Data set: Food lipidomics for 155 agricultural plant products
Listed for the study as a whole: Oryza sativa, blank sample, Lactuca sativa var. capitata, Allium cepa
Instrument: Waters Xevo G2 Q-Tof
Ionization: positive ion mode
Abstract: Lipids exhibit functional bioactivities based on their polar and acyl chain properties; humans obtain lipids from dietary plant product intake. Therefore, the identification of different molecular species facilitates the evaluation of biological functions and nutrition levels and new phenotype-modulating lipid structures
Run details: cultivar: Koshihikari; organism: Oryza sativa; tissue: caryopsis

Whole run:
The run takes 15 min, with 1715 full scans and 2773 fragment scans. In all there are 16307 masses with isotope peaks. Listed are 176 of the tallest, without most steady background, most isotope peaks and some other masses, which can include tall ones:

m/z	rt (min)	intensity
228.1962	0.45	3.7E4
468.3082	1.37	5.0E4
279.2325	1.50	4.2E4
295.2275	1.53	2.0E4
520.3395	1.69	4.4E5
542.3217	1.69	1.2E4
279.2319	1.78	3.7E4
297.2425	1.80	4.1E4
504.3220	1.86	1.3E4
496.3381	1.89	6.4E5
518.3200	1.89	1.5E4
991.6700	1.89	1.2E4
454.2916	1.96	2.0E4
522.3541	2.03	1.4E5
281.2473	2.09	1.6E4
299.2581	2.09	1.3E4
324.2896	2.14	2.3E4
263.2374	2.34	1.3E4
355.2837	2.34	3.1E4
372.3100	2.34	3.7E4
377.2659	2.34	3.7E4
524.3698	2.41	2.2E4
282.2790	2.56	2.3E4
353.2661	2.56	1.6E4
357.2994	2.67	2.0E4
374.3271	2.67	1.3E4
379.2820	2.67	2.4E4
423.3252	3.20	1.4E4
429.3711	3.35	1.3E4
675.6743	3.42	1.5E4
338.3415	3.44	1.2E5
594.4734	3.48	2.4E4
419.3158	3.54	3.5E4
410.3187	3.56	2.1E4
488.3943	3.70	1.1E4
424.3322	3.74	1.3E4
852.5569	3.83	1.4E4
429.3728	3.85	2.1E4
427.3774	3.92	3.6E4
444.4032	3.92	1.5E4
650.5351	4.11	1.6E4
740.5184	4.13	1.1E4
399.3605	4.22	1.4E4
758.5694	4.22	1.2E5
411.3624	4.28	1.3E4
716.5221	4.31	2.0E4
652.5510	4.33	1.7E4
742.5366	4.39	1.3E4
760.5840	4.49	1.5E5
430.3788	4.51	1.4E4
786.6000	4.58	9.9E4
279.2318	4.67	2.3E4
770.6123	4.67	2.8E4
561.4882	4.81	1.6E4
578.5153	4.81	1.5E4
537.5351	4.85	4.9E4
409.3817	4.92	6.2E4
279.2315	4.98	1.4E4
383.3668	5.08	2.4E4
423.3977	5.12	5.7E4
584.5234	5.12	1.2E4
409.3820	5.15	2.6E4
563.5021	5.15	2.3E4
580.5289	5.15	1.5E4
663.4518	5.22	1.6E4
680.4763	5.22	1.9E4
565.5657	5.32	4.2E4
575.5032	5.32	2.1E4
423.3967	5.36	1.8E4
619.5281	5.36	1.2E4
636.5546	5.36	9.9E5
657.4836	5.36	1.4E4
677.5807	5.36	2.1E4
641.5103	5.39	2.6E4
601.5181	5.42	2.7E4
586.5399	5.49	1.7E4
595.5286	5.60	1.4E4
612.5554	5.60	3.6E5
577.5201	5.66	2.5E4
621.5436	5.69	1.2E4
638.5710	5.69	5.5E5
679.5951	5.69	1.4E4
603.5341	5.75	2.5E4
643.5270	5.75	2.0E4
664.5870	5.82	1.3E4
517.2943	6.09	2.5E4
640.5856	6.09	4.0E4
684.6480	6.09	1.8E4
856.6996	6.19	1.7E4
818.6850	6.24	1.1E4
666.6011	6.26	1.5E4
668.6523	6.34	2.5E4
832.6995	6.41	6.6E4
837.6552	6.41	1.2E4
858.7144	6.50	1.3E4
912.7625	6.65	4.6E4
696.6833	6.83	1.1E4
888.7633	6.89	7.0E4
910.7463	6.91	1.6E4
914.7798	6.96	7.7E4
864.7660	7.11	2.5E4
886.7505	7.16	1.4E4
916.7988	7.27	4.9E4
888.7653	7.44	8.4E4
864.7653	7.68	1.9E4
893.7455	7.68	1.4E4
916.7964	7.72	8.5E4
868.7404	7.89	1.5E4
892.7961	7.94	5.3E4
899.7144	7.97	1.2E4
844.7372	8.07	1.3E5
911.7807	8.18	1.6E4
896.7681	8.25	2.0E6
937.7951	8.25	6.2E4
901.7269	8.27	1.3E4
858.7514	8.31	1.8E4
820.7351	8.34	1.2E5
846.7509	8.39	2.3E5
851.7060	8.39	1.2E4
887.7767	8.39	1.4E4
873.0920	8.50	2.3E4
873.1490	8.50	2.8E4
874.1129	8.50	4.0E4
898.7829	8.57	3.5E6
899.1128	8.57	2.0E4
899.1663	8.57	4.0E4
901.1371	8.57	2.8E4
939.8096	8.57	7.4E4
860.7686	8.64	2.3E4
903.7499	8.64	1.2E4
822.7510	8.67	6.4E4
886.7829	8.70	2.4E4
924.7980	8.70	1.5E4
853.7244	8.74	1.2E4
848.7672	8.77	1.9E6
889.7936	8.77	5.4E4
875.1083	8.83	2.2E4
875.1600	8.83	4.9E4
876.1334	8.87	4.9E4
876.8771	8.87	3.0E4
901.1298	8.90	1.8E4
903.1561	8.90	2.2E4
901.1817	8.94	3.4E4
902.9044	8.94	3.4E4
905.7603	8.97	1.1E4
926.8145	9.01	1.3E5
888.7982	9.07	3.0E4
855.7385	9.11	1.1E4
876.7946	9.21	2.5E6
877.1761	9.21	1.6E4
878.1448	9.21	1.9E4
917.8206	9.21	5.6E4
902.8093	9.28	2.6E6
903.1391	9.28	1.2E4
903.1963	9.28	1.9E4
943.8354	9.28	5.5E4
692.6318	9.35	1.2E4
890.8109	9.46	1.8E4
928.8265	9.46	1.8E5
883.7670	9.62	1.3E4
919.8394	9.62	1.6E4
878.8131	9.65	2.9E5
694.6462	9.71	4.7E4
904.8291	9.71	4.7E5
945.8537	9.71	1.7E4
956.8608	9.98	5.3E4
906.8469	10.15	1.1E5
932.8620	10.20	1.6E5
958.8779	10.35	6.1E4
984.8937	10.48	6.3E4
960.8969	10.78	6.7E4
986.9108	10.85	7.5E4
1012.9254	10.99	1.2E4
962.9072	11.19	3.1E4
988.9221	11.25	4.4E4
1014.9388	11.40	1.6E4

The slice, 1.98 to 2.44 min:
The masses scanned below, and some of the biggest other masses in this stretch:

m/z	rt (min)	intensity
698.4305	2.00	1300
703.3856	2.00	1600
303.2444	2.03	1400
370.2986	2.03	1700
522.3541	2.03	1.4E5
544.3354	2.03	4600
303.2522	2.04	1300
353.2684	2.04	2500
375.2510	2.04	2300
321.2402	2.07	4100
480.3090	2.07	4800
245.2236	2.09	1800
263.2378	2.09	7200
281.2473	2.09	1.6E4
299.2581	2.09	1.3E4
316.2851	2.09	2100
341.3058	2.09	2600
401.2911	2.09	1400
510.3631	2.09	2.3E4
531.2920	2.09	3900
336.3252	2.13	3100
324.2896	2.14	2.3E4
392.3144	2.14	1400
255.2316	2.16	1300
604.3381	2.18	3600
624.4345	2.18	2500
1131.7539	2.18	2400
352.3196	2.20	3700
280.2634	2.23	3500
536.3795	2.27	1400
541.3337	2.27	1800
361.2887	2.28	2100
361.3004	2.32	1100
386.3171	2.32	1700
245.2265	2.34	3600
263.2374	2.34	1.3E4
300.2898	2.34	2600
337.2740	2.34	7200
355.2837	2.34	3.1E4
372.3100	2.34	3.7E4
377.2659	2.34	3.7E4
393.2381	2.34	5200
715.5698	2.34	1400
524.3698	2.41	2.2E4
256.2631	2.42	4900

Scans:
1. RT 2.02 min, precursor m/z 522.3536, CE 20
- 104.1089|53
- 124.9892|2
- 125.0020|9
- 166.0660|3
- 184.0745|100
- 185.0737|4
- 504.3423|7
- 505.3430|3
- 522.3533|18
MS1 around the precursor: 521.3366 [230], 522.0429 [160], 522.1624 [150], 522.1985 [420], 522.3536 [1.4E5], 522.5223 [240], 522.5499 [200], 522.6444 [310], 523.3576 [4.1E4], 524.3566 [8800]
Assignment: C26H52NO7P, seen as [M+H]+: LPC 18:1. Class: lysophosphatidylcholine.
Assigned peaks: m/z 504.3423 C26H51NO6P+ (H2O lost); m/z 522.3533 C26H53NO7P+ precursor

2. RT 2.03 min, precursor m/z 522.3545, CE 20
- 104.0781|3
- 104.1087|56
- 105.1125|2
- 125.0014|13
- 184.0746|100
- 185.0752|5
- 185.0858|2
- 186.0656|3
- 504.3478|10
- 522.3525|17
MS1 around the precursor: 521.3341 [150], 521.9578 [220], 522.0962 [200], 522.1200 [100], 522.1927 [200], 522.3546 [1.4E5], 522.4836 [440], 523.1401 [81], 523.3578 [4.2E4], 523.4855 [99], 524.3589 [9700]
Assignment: Composition C26H53NO7P+; not identified further. Confidence 1.00. Class: Glycerophospholipids.
Assigned peaks: m/z 504.3478 C26H51NO6P+ (H2O lost); m/z 522.3525 C26H53NO7P+ precursor

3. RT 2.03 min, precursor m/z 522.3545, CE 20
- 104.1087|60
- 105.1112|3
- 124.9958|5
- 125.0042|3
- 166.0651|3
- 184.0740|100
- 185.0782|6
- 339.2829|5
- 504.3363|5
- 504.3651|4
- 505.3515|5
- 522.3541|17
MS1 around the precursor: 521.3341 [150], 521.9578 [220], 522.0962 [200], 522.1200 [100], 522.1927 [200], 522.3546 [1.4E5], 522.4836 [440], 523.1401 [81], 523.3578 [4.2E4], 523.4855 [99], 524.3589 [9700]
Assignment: Composition C26H53NO7P+; not identified further. Confidence 1.00. Class: Glycerophospholipids.
Assigned peaks: m/z 184.0740 C5H15NO4P+; m/z 522.3541 C26H53NO7P+ precursor

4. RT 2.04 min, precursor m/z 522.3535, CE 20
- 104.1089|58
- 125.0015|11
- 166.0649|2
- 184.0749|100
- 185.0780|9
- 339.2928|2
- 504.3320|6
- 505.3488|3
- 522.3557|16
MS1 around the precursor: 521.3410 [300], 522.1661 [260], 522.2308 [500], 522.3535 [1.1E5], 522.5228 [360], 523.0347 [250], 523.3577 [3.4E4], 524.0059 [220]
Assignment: Composition C26H53NO7P+; not identified further. Confidence 1.00. Class: Glycerophospholipids.

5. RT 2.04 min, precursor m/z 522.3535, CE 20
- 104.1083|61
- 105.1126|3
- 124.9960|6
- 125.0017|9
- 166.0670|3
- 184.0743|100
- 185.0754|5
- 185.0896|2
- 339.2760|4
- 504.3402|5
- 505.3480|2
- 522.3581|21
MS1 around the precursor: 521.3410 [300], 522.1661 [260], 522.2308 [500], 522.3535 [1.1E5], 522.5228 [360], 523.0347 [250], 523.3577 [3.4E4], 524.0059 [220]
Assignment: Lipid: LPC 18:1 (C26H52NO7P, [M+H]+).
Assigned peaks: m/z 104.1083 C5H14NO+; m/z 522.3581 C26H53NO7P+ precursor

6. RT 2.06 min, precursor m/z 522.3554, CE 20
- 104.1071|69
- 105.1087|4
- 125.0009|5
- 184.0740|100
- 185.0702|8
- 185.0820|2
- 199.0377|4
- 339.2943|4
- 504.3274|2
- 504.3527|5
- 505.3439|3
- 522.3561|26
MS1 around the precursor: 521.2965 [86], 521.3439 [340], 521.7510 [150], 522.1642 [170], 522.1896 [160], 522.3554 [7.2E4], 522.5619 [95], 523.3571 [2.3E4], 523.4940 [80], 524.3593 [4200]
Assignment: LPC 18:1, C26H52NO7P, [M+H]+; lysophosphatidylcholine by its class-specific fragments.
Assigned peaks: m/z 104.1071 C5H14NO+; m/z 125.0009 C2H6O4P+; m/z 184.0740 C5H15NO4P+; m/z 522.3561 C26H53NO7P+ precursor

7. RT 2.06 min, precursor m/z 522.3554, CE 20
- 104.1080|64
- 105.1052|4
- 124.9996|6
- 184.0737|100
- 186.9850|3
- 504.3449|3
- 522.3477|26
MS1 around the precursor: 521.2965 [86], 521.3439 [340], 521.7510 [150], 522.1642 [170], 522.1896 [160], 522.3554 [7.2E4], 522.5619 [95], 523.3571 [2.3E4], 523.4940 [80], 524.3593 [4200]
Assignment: Level 3: LPC 18:1 | C26H52NO7P | [M+H]+. The chain is known only by its carbons and double bonds.
Assigned peaks: m/z 104.1080 C5H14NO+; m/z 124.9996 C2H6O4P+; m/z 184.0737 C5H15NO4P+

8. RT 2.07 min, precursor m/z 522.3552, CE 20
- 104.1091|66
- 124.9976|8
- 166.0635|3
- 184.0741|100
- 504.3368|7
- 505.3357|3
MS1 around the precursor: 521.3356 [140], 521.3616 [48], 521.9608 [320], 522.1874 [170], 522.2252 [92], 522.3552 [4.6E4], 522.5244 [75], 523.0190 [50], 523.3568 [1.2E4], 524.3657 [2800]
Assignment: Composition C26H53NO7P+; not identified further. Confidence 0.95. Class: Glycerophospholipids. A better scan would help confirm this.
Assigned peaks: m/z 184.0741 C5H15NO4P+

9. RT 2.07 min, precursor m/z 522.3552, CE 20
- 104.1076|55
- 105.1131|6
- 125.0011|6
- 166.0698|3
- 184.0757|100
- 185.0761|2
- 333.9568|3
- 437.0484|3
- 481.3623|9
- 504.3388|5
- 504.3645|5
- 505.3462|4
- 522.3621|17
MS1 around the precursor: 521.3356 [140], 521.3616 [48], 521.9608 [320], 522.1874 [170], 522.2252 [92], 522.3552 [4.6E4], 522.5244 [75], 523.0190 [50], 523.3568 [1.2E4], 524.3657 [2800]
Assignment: Composition C26H53NO7P+; not identified further. Confidence 1.00. Class: Glycerophospholipids.
Assigned peaks: m/z 104.1076 C5H14NO+; m/z 125.0011 C2H6O4P+; m/z 184.0757 C12H10NO+

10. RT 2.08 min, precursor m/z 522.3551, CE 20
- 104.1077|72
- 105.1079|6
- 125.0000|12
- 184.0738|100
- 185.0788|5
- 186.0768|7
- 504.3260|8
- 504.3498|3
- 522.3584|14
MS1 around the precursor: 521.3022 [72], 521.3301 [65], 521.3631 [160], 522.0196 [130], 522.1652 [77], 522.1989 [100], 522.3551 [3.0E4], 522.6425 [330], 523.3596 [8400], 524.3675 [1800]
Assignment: lysophosphatidylcholine; LPC 18:1; C26H52NO7P; [M+H]+.
Assigned peaks: m/z 104.1077 C5H14NO+; m/z 125.0000 C2H6O4P+; m/z 184.0738 C5H15NO4P+; m/z 522.3584 C26H53NO7P+ precursor

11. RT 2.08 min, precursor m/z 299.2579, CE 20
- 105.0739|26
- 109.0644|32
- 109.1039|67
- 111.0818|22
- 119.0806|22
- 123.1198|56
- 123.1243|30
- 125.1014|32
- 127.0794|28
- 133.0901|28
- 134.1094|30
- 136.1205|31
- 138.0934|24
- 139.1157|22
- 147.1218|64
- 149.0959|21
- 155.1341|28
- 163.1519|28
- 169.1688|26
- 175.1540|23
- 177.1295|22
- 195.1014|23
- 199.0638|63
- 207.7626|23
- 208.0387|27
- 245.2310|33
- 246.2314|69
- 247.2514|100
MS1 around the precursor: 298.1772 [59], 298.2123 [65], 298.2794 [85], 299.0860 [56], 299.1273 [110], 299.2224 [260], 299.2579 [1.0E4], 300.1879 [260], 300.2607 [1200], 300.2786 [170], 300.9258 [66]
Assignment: Ion formula probably C18H35O3+. This spectrum alone may not be enough to confirm it. Some main peaks are unassigned, so the spectrum may be mixed.

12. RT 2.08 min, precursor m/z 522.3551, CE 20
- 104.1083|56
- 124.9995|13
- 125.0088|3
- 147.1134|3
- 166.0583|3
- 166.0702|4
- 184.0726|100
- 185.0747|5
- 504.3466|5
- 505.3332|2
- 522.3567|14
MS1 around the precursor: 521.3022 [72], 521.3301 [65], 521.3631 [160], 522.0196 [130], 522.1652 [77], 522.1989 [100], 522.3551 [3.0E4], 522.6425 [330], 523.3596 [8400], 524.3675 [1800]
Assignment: Level 3: LPC 18:1 | C26H52NO7P | [M+H]+. The chain is known only by its carbons and double bonds.
Assigned peaks: m/z 104.1083 C5H14NO+; m/z 124.9995 C2H6O4P+; m/z 184.0726 C5H15NO4P+; m/z 504.3466 C26H51NO6P+ (H2O lost); m/z 522.3567 C26H53NO7P+ precursor

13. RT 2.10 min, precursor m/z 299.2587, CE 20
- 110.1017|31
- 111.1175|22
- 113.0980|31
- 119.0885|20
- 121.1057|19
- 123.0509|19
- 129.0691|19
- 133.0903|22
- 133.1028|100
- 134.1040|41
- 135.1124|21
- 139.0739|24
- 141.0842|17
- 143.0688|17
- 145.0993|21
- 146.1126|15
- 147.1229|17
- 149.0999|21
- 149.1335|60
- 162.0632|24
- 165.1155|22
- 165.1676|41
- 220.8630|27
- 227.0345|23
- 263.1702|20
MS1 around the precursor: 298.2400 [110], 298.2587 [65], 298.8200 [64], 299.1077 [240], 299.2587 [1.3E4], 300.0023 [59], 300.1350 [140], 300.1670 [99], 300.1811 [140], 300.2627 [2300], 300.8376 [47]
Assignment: Ion formula probably C18H35O3+. Some main peaks are unassigned, so the spectrum may be mixed.

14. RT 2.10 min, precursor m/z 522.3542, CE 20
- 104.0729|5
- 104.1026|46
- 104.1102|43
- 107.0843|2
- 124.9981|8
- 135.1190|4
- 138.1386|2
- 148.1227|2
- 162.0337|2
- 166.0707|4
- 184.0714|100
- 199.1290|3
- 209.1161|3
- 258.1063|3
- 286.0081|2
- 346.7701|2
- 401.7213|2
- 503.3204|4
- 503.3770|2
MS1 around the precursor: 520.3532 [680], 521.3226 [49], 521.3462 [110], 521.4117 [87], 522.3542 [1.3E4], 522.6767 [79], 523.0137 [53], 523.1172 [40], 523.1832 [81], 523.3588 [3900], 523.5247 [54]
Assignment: Composition C26H53NO7P+; not identified further. A better scan would help confirm this.

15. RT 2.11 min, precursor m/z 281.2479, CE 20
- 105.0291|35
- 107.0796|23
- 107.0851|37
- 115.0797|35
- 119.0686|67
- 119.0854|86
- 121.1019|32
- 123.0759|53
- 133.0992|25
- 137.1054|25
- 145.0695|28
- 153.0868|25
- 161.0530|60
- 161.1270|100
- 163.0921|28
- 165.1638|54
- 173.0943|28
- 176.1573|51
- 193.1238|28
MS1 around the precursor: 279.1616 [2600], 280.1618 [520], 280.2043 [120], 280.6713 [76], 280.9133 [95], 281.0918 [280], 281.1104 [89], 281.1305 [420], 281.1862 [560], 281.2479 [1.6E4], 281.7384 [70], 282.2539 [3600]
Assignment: Low-mass fragments fit 165.1638 C12H21+, 121.1019 C9H13+. No confident formula. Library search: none.

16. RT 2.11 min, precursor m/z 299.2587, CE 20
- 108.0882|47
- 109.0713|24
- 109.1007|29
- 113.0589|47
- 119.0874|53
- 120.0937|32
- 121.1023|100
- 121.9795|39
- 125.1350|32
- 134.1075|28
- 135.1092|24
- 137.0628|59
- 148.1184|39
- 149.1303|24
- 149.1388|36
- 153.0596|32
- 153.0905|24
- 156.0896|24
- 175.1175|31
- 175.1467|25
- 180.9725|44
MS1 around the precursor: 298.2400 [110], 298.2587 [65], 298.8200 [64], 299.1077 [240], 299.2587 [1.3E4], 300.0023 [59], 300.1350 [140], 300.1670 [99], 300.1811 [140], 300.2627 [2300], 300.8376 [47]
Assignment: No confident formula. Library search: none.

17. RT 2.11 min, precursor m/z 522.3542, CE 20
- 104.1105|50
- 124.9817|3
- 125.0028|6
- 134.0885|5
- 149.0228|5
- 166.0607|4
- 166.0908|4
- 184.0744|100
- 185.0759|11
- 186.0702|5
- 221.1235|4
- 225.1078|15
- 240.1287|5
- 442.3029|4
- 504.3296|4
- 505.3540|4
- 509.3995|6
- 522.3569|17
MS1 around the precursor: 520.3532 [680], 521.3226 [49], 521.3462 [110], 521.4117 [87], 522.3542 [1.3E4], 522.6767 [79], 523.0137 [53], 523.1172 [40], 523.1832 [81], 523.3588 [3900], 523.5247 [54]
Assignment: Composition C26H53NO7P+; not identified further. Confidence 0.95. Class: Glycerophospholipids. A better scan would help confirm this.
Assigned peaks: m/z 149.0228 C8H5O3+; m/z 522.3569 C26H53NO7P+ precursor

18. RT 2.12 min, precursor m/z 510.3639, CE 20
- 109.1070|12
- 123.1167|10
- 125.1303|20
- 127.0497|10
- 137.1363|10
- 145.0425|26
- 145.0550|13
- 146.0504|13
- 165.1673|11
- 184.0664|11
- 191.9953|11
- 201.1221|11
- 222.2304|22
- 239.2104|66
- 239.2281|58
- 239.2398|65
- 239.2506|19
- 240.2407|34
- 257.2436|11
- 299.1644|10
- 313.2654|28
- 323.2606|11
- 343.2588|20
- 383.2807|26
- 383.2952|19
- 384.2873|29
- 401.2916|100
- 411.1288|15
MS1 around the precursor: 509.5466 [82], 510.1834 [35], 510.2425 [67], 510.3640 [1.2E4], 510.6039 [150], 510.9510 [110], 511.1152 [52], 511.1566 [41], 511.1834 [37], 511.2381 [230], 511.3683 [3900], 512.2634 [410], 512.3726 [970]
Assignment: Ion formula probably C25H52NO9+. A better scan would help confirm this. Some main peaks are unassigned, so the spectrum may be mixed.

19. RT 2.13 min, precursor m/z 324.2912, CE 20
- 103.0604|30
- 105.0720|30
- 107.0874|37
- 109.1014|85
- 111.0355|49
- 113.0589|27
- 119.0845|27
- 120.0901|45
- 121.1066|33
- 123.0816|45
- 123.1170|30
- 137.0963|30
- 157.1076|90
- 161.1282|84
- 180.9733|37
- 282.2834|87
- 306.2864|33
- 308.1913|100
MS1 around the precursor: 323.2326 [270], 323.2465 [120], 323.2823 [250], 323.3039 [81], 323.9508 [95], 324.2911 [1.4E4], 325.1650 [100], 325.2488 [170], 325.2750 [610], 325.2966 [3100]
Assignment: Composition C20H38NO2+; not identified further. A better scan would help confirm this. Some main peaks are unassigned, so the spectrum may be mixed.

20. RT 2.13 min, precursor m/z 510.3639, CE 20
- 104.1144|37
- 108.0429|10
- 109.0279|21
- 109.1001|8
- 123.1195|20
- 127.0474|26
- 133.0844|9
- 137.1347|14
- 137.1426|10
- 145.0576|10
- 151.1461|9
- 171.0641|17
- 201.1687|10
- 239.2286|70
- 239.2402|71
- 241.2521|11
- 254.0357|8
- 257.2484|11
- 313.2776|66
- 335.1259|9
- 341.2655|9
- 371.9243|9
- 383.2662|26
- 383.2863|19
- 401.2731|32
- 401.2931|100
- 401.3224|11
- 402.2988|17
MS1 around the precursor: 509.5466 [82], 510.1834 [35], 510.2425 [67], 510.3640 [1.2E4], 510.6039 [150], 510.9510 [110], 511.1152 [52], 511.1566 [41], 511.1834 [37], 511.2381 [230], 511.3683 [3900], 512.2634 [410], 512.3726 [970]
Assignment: Ion formula probably C25H52NO9+.

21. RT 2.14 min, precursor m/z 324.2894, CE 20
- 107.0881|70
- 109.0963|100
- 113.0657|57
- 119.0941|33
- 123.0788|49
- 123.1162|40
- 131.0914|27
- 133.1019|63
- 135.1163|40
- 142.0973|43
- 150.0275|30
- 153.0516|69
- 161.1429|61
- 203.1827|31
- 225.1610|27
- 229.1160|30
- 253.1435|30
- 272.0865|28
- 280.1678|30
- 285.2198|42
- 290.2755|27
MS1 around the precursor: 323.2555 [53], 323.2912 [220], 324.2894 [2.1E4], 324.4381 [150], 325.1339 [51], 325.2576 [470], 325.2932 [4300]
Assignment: Composition C20H38NO2+; not identified further. A better scan would help confirm this. Some main peaks are unassigned, so the spectrum may be mixed.

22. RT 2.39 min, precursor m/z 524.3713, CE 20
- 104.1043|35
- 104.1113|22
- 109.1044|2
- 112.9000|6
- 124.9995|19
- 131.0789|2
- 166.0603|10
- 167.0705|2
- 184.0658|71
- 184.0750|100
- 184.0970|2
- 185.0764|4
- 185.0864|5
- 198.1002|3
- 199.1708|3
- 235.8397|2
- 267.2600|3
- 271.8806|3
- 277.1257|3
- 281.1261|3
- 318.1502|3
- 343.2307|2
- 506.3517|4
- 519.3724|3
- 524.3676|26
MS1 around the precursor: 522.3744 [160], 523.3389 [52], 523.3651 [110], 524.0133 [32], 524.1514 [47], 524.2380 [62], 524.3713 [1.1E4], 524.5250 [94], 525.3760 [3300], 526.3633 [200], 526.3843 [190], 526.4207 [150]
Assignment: Composition C26H55NO7P+; not identified further. Confidence 0.99. Class: Glycerophospholipids.
Assigned peaks: m/z 124.9995 C2H6O4P+; m/z 184.0750 C12H10NO+; m/z 524.3676 C26H55NO7P+ precursor

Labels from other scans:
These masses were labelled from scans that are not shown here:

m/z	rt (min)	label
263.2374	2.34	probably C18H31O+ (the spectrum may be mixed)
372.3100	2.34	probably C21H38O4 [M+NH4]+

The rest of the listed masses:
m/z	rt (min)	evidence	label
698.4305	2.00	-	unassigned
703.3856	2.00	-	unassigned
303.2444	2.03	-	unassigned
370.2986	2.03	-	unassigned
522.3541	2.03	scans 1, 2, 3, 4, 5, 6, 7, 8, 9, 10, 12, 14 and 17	putatively LPC 18:1, C26H52NO7P [M+H]+
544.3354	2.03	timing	probably [M+Na]+ of the molecule that gives 522.3541 (putatively LPC 18:1)
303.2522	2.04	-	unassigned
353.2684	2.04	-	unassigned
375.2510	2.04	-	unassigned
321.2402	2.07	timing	probably [M+Na]+ of the molecule that gives 299.2581 (tentatively C18H34O3)
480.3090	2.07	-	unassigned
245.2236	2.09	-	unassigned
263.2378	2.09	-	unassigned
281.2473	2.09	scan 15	unassigned
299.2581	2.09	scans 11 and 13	tentatively C18H35O3+ (the spectrum may be mixed), which with 321.2402 and 316.2851 fits [M+H]+ of C18H34O3
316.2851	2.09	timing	probably [M+NH4]+ of the molecule that gives 299.2581 (tentatively C18H34O3)
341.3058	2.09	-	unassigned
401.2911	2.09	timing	probably an in-source fragment of the molecule that gives 510.3631 (tentatively C25H52NO9+)
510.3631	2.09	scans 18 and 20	tentatively C25H52NO9+ (the spectrum may be mixed)
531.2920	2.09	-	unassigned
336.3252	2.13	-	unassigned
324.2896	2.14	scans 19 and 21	probably C20H38NO2+ (the spectrum may be mixed)
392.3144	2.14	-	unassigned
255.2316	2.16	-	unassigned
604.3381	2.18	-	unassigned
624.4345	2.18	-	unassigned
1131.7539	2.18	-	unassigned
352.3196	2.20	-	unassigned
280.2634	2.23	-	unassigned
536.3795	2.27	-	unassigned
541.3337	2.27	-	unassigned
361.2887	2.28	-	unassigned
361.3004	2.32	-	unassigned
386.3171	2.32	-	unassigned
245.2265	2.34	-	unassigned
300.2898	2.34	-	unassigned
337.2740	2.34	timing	probably [M+H-H2O]+ of the molecule that gives 372.3100 (C21H38O4)
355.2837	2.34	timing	probably [M+H]+ of the molecule that gives 372.3100 (C21H38O4)
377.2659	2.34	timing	probably [M+Na]+ of the molecule that gives 372.3100 (C21H38O4)
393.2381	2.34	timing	probably [M+K]+ of the molecule that gives 372.3100 (C21H38O4)
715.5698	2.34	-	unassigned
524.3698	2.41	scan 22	C26H55NO7P+
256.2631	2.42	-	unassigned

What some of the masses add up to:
- At 2.03 min, 2 masses probably come from one molecule, putatively LPC 18:1 (C26H52NO7P): 522.3541 [M+H]+ and 544.3354 [M+Na]+.
- At 2.09 min, 3 masses probably come from one molecule, C18H34O3: 299.2581 [M+H]+, 321.2402 [M+Na]+ and 316.2851 [M+NH4]+.
- At 2.34 min, 5 masses probably come from one molecule, C21H38O4: 372.3100 [M+NH4]+, 355.2837 [M+H]+, 377.2659 [M+Na]+, 393.2381 [M+K]+ and 337.2740 [M+H-H2O]+.